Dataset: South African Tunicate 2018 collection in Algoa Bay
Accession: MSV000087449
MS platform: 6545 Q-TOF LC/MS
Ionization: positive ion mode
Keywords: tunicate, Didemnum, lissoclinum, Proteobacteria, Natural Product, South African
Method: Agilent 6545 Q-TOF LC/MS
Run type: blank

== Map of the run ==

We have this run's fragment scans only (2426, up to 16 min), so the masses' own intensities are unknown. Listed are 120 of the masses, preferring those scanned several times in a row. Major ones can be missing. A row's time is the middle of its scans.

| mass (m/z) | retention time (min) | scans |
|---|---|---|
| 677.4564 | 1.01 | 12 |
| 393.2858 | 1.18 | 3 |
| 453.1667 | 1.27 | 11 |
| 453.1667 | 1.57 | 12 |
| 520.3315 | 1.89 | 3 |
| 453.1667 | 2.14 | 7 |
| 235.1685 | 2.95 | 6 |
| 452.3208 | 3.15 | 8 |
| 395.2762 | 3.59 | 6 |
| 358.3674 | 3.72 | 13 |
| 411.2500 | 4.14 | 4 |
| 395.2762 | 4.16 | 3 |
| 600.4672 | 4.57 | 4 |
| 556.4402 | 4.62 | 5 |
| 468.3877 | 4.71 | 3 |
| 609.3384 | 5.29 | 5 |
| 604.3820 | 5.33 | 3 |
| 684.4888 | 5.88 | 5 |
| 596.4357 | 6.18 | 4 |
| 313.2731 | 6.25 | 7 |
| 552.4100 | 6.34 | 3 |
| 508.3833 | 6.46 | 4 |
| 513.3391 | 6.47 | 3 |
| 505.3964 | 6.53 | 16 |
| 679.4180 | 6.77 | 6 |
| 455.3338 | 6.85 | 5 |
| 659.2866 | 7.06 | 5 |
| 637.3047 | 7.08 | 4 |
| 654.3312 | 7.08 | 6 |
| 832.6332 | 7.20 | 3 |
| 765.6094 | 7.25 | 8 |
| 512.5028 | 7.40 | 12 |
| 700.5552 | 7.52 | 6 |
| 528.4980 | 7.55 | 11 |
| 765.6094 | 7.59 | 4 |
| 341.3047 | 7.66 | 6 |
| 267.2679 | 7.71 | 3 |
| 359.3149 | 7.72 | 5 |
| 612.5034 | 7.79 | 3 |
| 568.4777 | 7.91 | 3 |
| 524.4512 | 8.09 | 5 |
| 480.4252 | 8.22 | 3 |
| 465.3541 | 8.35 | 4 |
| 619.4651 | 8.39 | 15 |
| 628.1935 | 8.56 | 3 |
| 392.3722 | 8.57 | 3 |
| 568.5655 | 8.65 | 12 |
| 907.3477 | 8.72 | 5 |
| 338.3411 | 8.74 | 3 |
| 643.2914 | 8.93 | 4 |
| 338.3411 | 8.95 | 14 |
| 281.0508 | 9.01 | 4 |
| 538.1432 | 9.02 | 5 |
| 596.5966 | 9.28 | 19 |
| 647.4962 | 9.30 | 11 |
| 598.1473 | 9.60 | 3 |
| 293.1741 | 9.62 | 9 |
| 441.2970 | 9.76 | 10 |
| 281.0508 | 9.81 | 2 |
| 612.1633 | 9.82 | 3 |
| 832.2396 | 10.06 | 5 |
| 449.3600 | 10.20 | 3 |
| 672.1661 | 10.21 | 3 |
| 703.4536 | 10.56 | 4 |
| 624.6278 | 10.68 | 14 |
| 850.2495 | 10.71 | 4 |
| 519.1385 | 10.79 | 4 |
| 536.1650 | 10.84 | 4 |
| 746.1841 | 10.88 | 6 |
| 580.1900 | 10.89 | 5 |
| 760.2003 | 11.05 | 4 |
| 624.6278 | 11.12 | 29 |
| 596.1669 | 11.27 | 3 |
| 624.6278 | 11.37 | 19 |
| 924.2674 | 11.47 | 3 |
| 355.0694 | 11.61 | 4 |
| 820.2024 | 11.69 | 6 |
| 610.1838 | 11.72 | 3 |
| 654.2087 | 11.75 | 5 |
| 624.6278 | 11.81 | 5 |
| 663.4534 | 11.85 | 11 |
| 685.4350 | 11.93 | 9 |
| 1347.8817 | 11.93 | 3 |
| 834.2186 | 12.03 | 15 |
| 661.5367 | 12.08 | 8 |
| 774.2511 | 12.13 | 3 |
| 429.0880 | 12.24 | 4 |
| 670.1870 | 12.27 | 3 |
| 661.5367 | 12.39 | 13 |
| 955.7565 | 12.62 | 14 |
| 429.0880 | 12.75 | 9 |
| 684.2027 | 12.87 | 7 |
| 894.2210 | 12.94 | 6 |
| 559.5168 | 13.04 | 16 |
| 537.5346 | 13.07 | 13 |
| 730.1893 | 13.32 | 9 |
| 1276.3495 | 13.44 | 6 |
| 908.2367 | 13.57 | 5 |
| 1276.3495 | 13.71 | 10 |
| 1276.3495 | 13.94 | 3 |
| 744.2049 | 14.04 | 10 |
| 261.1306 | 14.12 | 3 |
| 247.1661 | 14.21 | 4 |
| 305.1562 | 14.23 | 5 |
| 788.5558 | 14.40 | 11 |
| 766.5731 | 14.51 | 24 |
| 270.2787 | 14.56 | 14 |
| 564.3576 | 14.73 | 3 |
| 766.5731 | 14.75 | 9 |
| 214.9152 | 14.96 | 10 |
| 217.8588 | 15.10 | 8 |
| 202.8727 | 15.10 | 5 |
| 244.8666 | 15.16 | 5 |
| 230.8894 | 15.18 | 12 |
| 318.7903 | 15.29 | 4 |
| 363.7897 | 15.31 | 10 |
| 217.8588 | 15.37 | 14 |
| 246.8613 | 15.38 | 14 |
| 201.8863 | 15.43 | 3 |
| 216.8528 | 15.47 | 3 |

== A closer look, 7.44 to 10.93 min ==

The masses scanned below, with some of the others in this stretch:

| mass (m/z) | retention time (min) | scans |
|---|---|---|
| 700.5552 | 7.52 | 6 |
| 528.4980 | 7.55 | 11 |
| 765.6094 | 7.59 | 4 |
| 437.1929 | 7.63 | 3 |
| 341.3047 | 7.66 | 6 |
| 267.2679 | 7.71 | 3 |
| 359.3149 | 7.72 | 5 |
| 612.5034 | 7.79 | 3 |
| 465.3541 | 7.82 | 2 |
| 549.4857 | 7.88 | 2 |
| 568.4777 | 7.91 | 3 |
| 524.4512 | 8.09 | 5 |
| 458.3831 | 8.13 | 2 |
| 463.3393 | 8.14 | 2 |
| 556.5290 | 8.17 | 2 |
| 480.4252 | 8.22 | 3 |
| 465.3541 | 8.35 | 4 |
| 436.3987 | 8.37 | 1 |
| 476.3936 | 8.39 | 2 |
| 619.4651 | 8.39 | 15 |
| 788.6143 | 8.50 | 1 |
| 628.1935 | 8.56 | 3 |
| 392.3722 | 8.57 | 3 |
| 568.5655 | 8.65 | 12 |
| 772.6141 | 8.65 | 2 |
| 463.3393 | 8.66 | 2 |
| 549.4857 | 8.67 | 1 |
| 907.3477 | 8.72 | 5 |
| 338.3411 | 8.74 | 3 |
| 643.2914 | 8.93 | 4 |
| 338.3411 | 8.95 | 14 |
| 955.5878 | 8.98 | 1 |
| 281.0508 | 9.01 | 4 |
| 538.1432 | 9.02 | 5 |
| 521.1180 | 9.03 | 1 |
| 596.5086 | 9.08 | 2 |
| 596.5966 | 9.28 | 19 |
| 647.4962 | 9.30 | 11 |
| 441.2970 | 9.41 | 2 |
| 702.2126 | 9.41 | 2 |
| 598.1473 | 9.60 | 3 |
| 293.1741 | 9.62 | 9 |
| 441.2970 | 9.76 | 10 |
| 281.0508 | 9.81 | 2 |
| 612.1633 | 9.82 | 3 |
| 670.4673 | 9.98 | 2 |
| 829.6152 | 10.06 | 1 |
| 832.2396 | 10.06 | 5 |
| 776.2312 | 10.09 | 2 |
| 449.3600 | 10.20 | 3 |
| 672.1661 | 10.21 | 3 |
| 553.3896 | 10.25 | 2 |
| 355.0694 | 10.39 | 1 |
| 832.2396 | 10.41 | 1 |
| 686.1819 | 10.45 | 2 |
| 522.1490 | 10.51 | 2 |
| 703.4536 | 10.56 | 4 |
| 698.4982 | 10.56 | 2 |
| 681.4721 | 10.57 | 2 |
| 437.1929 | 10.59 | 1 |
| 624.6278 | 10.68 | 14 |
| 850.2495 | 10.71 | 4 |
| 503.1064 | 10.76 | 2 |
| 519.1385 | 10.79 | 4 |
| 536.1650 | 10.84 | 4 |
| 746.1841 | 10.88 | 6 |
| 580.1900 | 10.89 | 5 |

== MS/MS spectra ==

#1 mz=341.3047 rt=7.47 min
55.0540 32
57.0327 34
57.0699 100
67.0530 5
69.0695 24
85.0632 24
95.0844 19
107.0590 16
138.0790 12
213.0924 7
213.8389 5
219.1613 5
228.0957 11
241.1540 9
Composition C21H41O3+; not identified further. This scan alone may not settle the call. Confidence 0.96.
Fragment ions: 55.0540 C4H7+; 57.0327 C3H5O+; 57.0699 C4H9+; 69.0695 C5H9+

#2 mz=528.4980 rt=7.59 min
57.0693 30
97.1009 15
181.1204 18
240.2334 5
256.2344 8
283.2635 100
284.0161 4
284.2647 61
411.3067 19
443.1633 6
C32H66NO4+; most likely C32H62O4 as [M+NH4]+. No structure assigned. This scan alone may not settle the call. Confidence 0.74.
Chance of each structure for C32H62O4 [M+NH4]+: 5-dodecanoyloxyoctan-4-yl dodecanoate, CCCCCCCCCCCC(=O)OC(CCC)C(CCC)OC(=O)CCCCCCCCCCC 0.10; 4-tetradecanoyloxybutyl tetradecanoate, CCCCCCCCCCCCCC(=O)OCCCCOC(=O)CCCCCCCCCCCCC 0.08; diundecan-6-yl decanedioate, CCCCCC(CCCCC)OC(=O)CCCCCCCCC(=O)OC(CCCCC)CCCCC 0.05; ethyl 12-dodecanoyloxyoctadecanoate, CCCCCCCCCCCC(=O)OC(CCCCCC)CCCCCCCCCCC(=O)OCC 0.04; 3-tetradecanoyloxybutan-2-yl tetradecanoate, CCCCCCCCCCCCCC(=O)OC(C)C(C)OC(=O)CCCCCCCCCCCCC 0.03; not listed 0.70
Fragment ions: 57.0693 C4H9+; 97.1009 C7H13+; 240.2334 C15H30NO+; 283.2635 C18H35O2+

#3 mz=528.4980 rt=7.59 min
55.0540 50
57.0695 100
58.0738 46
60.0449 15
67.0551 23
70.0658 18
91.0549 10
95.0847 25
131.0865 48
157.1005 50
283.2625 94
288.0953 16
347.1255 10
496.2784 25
C32H66NO4+; most likely C32H62O4 as [M+NH4]+. No structure assigned. This scan alone may not settle the call. Confidence 0.74.
Chance of each structure for C32H62O4 [M+NH4]+: 5-dodecanoyloxyoctan-4-yl dodecanoate, CCCCCCCCCCCC(=O)OC(CCC)C(CCC)OC(=O)CCCCCCCCCCC 0.10; 4-tetradecanoyloxybutyl tetradecanoate, CCCCCCCCCCCCCC(=O)OCCCCOC(=O)CCCCCCCCCCCCC 0.08; diundecan-6-yl decanedioate, CCCCCC(CCCCC)OC(=O)CCCCCCCCC(=O)OC(CCCCC)CCCCC 0.05; ethyl 12-dodecanoyloxyoctadecanoate, CCCCCCCCCCCC(=O)OC(CCCCCC)CCCCCCCCCCC(=O)OCC 0.04; 3-tetradecanoyloxybutan-2-yl tetradecanoate, CCCCCCCCCCCCCC(=O)OC(C)C(C)OC(=O)CCCCCCCCCCCCC 0.03; not listed 0.70
Fragment ions: 55.0540 C4H7+; 57.0695 C4H9+; 67.0551 C5H7+; 91.0549 C7H7+; 95.0847 C7H11+; 157.1005 C12H13+; 283.2625 C18H35O2+

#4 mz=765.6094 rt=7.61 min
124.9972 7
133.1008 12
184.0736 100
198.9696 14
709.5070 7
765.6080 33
Probably PC 33:0, C41H82NO8P, as [M+NH4]+. Confidence 0.74.
Fragment ions: 124.9972 C4HN2O3+; 133.1008 C10H13+; 184.0736 C5H15NO4P+; 765.6080 precursor

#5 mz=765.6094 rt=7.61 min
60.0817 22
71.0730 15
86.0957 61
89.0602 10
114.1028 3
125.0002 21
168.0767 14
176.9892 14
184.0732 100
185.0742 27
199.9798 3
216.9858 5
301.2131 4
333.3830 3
Tentatively the lipid PC 33:0 (C41H82NO8P, [M+NH4]+). This scan alone may not settle the call. Confidence 0.69.
Fragment ions: 60.0817 C3H10N+; 86.0957 C5H12N+; 125.0002 C2H6O4P+; 184.0732 C5H15NO4P+; 216.9858 C2H6N2O8P+; 301.2131 C15H29N2O4+

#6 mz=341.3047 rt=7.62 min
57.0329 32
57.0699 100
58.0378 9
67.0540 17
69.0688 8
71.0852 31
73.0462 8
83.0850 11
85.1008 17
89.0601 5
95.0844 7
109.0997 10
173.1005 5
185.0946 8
Probably MG 18:0, C21H42O4, as [M+H-H2O]+. Confidence 0.78.
Fragment ions: 57.0329 C3H5O+; 57.0699 C4H9+; 67.0540 C5H7+; 71.0852 C5H11+; 83.0850 C6H11+; 85.1008 C6H13+

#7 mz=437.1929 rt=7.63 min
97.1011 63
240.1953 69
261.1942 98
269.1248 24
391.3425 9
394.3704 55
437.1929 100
Ion formula probably C24H30NaO6+. This scan alone may not settle the call. Much of the strong signal is not assigned to this ion.

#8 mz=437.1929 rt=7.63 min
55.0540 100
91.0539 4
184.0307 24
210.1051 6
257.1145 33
Ion formula probably C24H30NaO6+. This scan alone may not settle the call. Confidence 0.79.
Fragment ions: 55.0540 C4H7+; 91.0539 C7H7+; 257.1145 C14H18NaO3+

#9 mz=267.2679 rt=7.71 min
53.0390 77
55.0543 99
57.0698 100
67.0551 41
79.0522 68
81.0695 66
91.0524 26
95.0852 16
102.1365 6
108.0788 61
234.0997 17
C18H35O+; most likely C18H34O as [M+H]+. No structure assigned. Confidence 0.79.
Fragment ions: 53.0390 C4H5+; 55.0543 C4H7+; 57.0698 C4H9+; 67.0551 C5H7+; 81.0695 C6H9+; 95.0852 C7H11+

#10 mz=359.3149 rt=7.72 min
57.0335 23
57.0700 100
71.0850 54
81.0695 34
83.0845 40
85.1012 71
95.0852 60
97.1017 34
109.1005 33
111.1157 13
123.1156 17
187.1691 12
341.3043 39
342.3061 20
Comes out with scan 6, and the two masses fit one molecule, C21H42O4, as [M+H-H2O]+ there and [M+H]+ here. C21H42O4, seen as [M+H]+: MG 18:0.
Fragment ions: 57.0335 C3H5O+; 57.0700 C4H9+; 71.0850 C5H11+; 81.0695 C6H9+; 83.0845 C6H11+; 85.1012 C6H13+; 95.0852 C7H11+; 97.1017 C7H13+; 109.1005 C8H13+; 341.3043 C21H41O3+

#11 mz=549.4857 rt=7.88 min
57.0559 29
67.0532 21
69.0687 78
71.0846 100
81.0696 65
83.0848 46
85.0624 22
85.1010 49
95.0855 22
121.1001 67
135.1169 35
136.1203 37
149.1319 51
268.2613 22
Ion formula probably C35H65O4+. Confidence 0.88. Class: Glycerolipids.
Fragment ions: 67.0532 C5H7+; 71.0846 C5H11+; 81.0696 C6H9+; 83.0848 C6H11+; 85.1010 C6H13+; 95.0855 C7H11+; 121.1001 C9H13+; 135.1169 C10H15+; 149.1319 C11H17+

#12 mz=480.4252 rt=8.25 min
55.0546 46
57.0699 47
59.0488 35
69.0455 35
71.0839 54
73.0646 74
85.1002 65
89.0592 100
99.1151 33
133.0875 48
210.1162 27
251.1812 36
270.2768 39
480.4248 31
C26H58NO6+; most likely C26H54O6 as [M+NH4]+. No structure assigned. Confidence 0.75. Class: Organooxygen compounds.
Chance of each structure for C26H54O6 [M+NH4]+: 2-[2-[2-[2-(2-hexadecoxyethoxy)ethoxy]ethoxy]ethoxy]ethanol, CCCCCCCCCCCCCCCCOCCOCCOCCOCCOCCO 0.38; CCCCCCCCC(CCCCCC)COCCOCCOCCOCCOCCO 0.04; CCCCCCCCOCCOCCOCCOCCOCCOCCCCCCCC 0.03; CCCCCCCCCCCCOCCOCCOCCOCCOCCOCCCC 0.03; not listed 0.52
Fragment ions: 55.0546 C4H7+; 57.0699 C4H9+; 59.0488 C3H7O+; 73.0646 C4H9O+; 85.1002 C6H13+; 480.4248 precursor

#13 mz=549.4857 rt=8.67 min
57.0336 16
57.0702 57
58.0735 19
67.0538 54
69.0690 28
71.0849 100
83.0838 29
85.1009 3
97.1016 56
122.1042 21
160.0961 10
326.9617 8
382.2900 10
Small ions: 97.1016 C7H13+, 71.0849 C5H11+, 69.0690 C5H9+, 67.0538 C5H7+, 57.0702 C4H9+, 57.0336 C3H5O+. Formula candidates: C35H65O4+ 0.36; C33H66NaO4+ 0.10. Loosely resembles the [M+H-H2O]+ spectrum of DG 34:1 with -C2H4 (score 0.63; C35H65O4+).

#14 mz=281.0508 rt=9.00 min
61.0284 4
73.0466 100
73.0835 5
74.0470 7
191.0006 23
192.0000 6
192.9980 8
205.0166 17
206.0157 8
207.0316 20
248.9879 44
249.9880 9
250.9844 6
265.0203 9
Likely siloxane background ion. Confidence 0.95.

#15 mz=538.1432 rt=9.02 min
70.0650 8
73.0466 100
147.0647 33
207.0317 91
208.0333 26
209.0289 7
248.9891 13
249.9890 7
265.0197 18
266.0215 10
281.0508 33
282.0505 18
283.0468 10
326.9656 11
Likely siloxane background ion. Confidence 0.95.

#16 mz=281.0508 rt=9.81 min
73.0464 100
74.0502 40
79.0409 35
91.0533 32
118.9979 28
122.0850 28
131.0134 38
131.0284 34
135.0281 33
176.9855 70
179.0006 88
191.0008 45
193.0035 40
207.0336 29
Losses from the precursor: C6H10O5 to 118.9979. Small ions: 91.0533 C7H7+. Commonly read as 91.0533 (benzyl or tropylium), though other structures fit.

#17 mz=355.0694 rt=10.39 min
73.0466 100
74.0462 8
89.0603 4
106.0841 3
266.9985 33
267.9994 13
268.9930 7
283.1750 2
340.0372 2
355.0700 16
Likely siloxane background ion. Confidence 0.95.

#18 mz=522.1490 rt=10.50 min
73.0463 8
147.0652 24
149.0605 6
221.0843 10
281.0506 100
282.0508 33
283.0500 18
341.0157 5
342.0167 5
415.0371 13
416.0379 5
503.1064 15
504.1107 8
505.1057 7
Likely siloxane background ion. Confidence 0.95.

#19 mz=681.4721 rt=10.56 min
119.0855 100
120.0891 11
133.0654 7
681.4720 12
Ion formula probably C42H65O7+. This ion alone may not settle the call. Confidence 0.66.
Fragment ions: 119.0855 C9H11+; 133.0654 C9H9O+; 681.4720 precursor

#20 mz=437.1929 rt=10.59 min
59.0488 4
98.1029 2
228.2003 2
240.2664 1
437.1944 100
Ion formula probably C24H30NaO6+. This scan alone may not settle the call.

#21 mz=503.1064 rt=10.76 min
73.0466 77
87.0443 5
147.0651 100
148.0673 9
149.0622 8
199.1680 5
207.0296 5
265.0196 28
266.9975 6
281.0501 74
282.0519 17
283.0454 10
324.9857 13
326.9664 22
Likely siloxane background ion. Confidence 0.95.

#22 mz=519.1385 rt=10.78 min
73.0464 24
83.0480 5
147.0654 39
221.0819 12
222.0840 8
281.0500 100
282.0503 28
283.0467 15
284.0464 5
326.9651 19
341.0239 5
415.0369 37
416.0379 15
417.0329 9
Likely siloxane background ion. Confidence 0.95.

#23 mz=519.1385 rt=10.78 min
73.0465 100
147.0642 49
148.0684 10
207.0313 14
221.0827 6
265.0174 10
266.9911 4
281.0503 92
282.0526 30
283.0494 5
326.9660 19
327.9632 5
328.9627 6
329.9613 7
Likely siloxane background ion. Confidence 0.95.

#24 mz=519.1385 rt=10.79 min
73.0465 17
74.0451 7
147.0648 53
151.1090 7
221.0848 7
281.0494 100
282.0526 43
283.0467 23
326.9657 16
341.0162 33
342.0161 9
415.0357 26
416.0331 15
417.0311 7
Likely siloxane background ion. Confidence 0.95.

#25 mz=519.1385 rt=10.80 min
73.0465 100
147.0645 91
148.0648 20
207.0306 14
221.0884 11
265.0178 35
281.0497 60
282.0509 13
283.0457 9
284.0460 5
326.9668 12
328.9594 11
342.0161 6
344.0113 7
Likely siloxane background ion. Confidence 0.95.

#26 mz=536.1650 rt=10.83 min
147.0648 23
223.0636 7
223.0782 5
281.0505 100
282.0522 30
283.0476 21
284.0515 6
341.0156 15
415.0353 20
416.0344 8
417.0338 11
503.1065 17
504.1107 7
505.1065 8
Likely siloxane background ion. Confidence 0.95.

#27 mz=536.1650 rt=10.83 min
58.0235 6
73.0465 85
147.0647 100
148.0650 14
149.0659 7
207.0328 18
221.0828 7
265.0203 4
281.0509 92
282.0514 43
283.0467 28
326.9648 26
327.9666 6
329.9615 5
Likely siloxane background ion. This scan alone may not settle the call. Confidence 0.93.

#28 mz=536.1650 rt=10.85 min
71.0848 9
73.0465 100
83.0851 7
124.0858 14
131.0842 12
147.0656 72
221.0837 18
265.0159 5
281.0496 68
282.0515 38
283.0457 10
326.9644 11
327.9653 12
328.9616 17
Likely siloxane background ion. Confidence 0.95.

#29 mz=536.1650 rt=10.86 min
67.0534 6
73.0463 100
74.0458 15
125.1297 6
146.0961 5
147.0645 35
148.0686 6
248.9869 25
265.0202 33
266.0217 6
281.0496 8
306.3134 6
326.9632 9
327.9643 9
Likely siloxane background ion. Confidence 0.95.

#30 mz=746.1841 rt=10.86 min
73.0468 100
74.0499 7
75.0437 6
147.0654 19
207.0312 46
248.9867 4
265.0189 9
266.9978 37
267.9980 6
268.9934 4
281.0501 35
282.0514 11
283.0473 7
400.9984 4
Likely siloxane background ion. Confidence 0.95.

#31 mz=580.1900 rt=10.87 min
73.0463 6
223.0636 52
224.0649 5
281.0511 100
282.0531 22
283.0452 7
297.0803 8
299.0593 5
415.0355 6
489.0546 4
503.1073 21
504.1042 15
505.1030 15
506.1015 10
Likely siloxane background ion. Confidence 0.95.

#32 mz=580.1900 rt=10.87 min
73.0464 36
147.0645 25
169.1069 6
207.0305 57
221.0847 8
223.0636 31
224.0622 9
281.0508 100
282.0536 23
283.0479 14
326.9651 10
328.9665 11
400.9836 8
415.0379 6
Likely siloxane background ion. Confidence 0.95.

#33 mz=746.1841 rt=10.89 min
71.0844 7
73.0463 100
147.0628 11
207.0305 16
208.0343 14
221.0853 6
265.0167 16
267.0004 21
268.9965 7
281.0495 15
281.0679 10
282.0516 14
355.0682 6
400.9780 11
Likely siloxane background ion. This scan alone may not settle the call. Confidence 0.93.

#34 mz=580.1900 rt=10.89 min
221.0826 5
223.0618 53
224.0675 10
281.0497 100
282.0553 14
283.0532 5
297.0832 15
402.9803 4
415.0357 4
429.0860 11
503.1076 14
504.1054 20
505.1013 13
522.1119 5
Likely siloxane background ion. Confidence 0.95.

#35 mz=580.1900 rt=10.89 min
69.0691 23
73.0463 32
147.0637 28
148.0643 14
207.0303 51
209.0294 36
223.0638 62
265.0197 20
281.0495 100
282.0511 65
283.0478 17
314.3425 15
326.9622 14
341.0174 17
Likely siloxane background ion. Confidence 0.95.

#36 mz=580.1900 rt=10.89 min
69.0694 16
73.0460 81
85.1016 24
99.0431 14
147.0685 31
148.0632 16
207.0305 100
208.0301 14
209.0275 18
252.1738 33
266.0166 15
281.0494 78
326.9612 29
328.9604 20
Likely siloxane background ion. Confidence 0.95.

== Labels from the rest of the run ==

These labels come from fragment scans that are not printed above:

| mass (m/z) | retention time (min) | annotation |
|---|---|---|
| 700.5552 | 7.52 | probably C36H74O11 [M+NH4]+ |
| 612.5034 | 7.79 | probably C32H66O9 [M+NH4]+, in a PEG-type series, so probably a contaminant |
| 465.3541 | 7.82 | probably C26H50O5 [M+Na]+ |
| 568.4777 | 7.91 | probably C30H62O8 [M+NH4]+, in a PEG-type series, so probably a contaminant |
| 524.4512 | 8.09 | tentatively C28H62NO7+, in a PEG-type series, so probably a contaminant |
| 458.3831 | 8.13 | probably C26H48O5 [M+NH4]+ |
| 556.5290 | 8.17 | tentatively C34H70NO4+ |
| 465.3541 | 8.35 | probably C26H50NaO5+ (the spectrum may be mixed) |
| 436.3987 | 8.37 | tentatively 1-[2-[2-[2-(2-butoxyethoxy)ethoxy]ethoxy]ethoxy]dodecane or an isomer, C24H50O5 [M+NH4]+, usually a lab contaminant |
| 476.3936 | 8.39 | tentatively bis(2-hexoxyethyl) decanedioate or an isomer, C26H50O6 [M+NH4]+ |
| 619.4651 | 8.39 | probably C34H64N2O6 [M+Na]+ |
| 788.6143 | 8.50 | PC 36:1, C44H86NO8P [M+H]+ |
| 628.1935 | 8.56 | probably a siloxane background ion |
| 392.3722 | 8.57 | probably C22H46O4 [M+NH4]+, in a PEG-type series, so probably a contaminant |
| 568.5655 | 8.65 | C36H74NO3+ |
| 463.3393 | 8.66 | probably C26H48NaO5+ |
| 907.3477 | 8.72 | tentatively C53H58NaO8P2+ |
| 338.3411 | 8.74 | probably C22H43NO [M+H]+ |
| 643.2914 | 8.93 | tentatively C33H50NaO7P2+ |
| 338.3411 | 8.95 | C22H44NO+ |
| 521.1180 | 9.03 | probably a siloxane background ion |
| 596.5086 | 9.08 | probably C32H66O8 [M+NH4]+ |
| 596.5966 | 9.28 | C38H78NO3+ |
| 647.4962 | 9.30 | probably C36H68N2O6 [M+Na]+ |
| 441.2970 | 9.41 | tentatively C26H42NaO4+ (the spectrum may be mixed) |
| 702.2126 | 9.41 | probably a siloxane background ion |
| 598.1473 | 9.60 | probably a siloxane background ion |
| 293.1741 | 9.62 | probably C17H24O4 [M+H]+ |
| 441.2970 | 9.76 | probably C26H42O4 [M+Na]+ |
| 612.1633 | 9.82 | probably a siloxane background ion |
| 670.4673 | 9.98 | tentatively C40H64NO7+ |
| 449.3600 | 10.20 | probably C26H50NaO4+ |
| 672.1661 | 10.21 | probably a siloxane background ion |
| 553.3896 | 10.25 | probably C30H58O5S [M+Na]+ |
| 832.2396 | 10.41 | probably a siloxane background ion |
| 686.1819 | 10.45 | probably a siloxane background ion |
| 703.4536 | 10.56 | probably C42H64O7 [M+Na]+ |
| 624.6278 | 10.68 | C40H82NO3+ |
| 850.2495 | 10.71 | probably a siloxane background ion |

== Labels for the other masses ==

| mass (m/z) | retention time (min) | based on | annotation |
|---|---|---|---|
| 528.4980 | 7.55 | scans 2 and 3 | probably C32H62O4 [M+NH4]+ |
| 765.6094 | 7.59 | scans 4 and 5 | likely PC 33:0, C41H82NO8P [M+NH4]+ |
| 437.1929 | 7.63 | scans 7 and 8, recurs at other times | tentatively C24H30NaO6+ (the spectrum may be mixed) (perhaps background, or a peak's tail) |
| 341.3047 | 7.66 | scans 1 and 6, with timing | probably [M+H-H2O]+ of the molecule that gives 359.3149 (putatively MG 18:0) |
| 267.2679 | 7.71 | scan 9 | probably C18H34O [M+H]+ |
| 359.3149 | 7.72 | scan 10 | putatively MG 18:0, C21H42O4 [M+H]+ |
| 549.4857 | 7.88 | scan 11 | tentatively C35H65O4+ |
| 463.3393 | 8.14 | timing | probably [M+Na]+ of the molecule that gives 458.3831 (C26H48O5) |
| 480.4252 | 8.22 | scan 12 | probably C26H54O6 [M+NH4]+, in a PEG-type series, so probably a contaminant |
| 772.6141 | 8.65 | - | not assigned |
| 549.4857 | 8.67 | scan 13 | not assigned |
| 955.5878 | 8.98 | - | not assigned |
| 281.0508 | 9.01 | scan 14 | probably a siloxane background ion |
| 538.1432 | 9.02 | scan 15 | probably a siloxane background ion |
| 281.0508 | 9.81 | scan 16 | not assigned |
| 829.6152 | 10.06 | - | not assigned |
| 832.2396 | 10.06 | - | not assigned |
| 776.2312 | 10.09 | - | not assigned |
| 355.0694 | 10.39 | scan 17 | probably a siloxane background ion |
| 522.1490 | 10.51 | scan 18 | probably a siloxane background ion |
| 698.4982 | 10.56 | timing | probably [M+NH4]+ of the molecule that gives 703.4536 (C42H64O7) |
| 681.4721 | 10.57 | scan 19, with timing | probably [M+H]+ of the molecule that gives 703.4536 (C42H64O7) |
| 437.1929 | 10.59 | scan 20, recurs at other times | tentatively C24H30NaO6+ (perhaps background, or a peak's tail) |
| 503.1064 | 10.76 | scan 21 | probably a siloxane background ion |
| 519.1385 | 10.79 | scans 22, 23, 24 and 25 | probably a siloxane background ion |
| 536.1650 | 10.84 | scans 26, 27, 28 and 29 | probably a siloxane background ion |
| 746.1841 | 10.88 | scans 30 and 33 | probably a siloxane background ion |
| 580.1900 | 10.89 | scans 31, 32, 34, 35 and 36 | probably a siloxane background ion |

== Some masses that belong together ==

- At 7.72 min, 2 masses probably come from one molecule, putatively MG 18:0 (C21H42O4): 359.3149 [M+H]+ and 341.3047 [M+H-H2O]+.
- At 8.13 min, 2 masses probably come from one molecule, C26H48O5: 458.3831 [M+NH4]+ and 463.3393 [M+Na]+.
- At 10.56 min, 3 masses probably come from one molecule, C42H64O7: 703.4536 [M+Na]+, 681.4721 [M+H]+ and 698.4982 [M+NH4]+.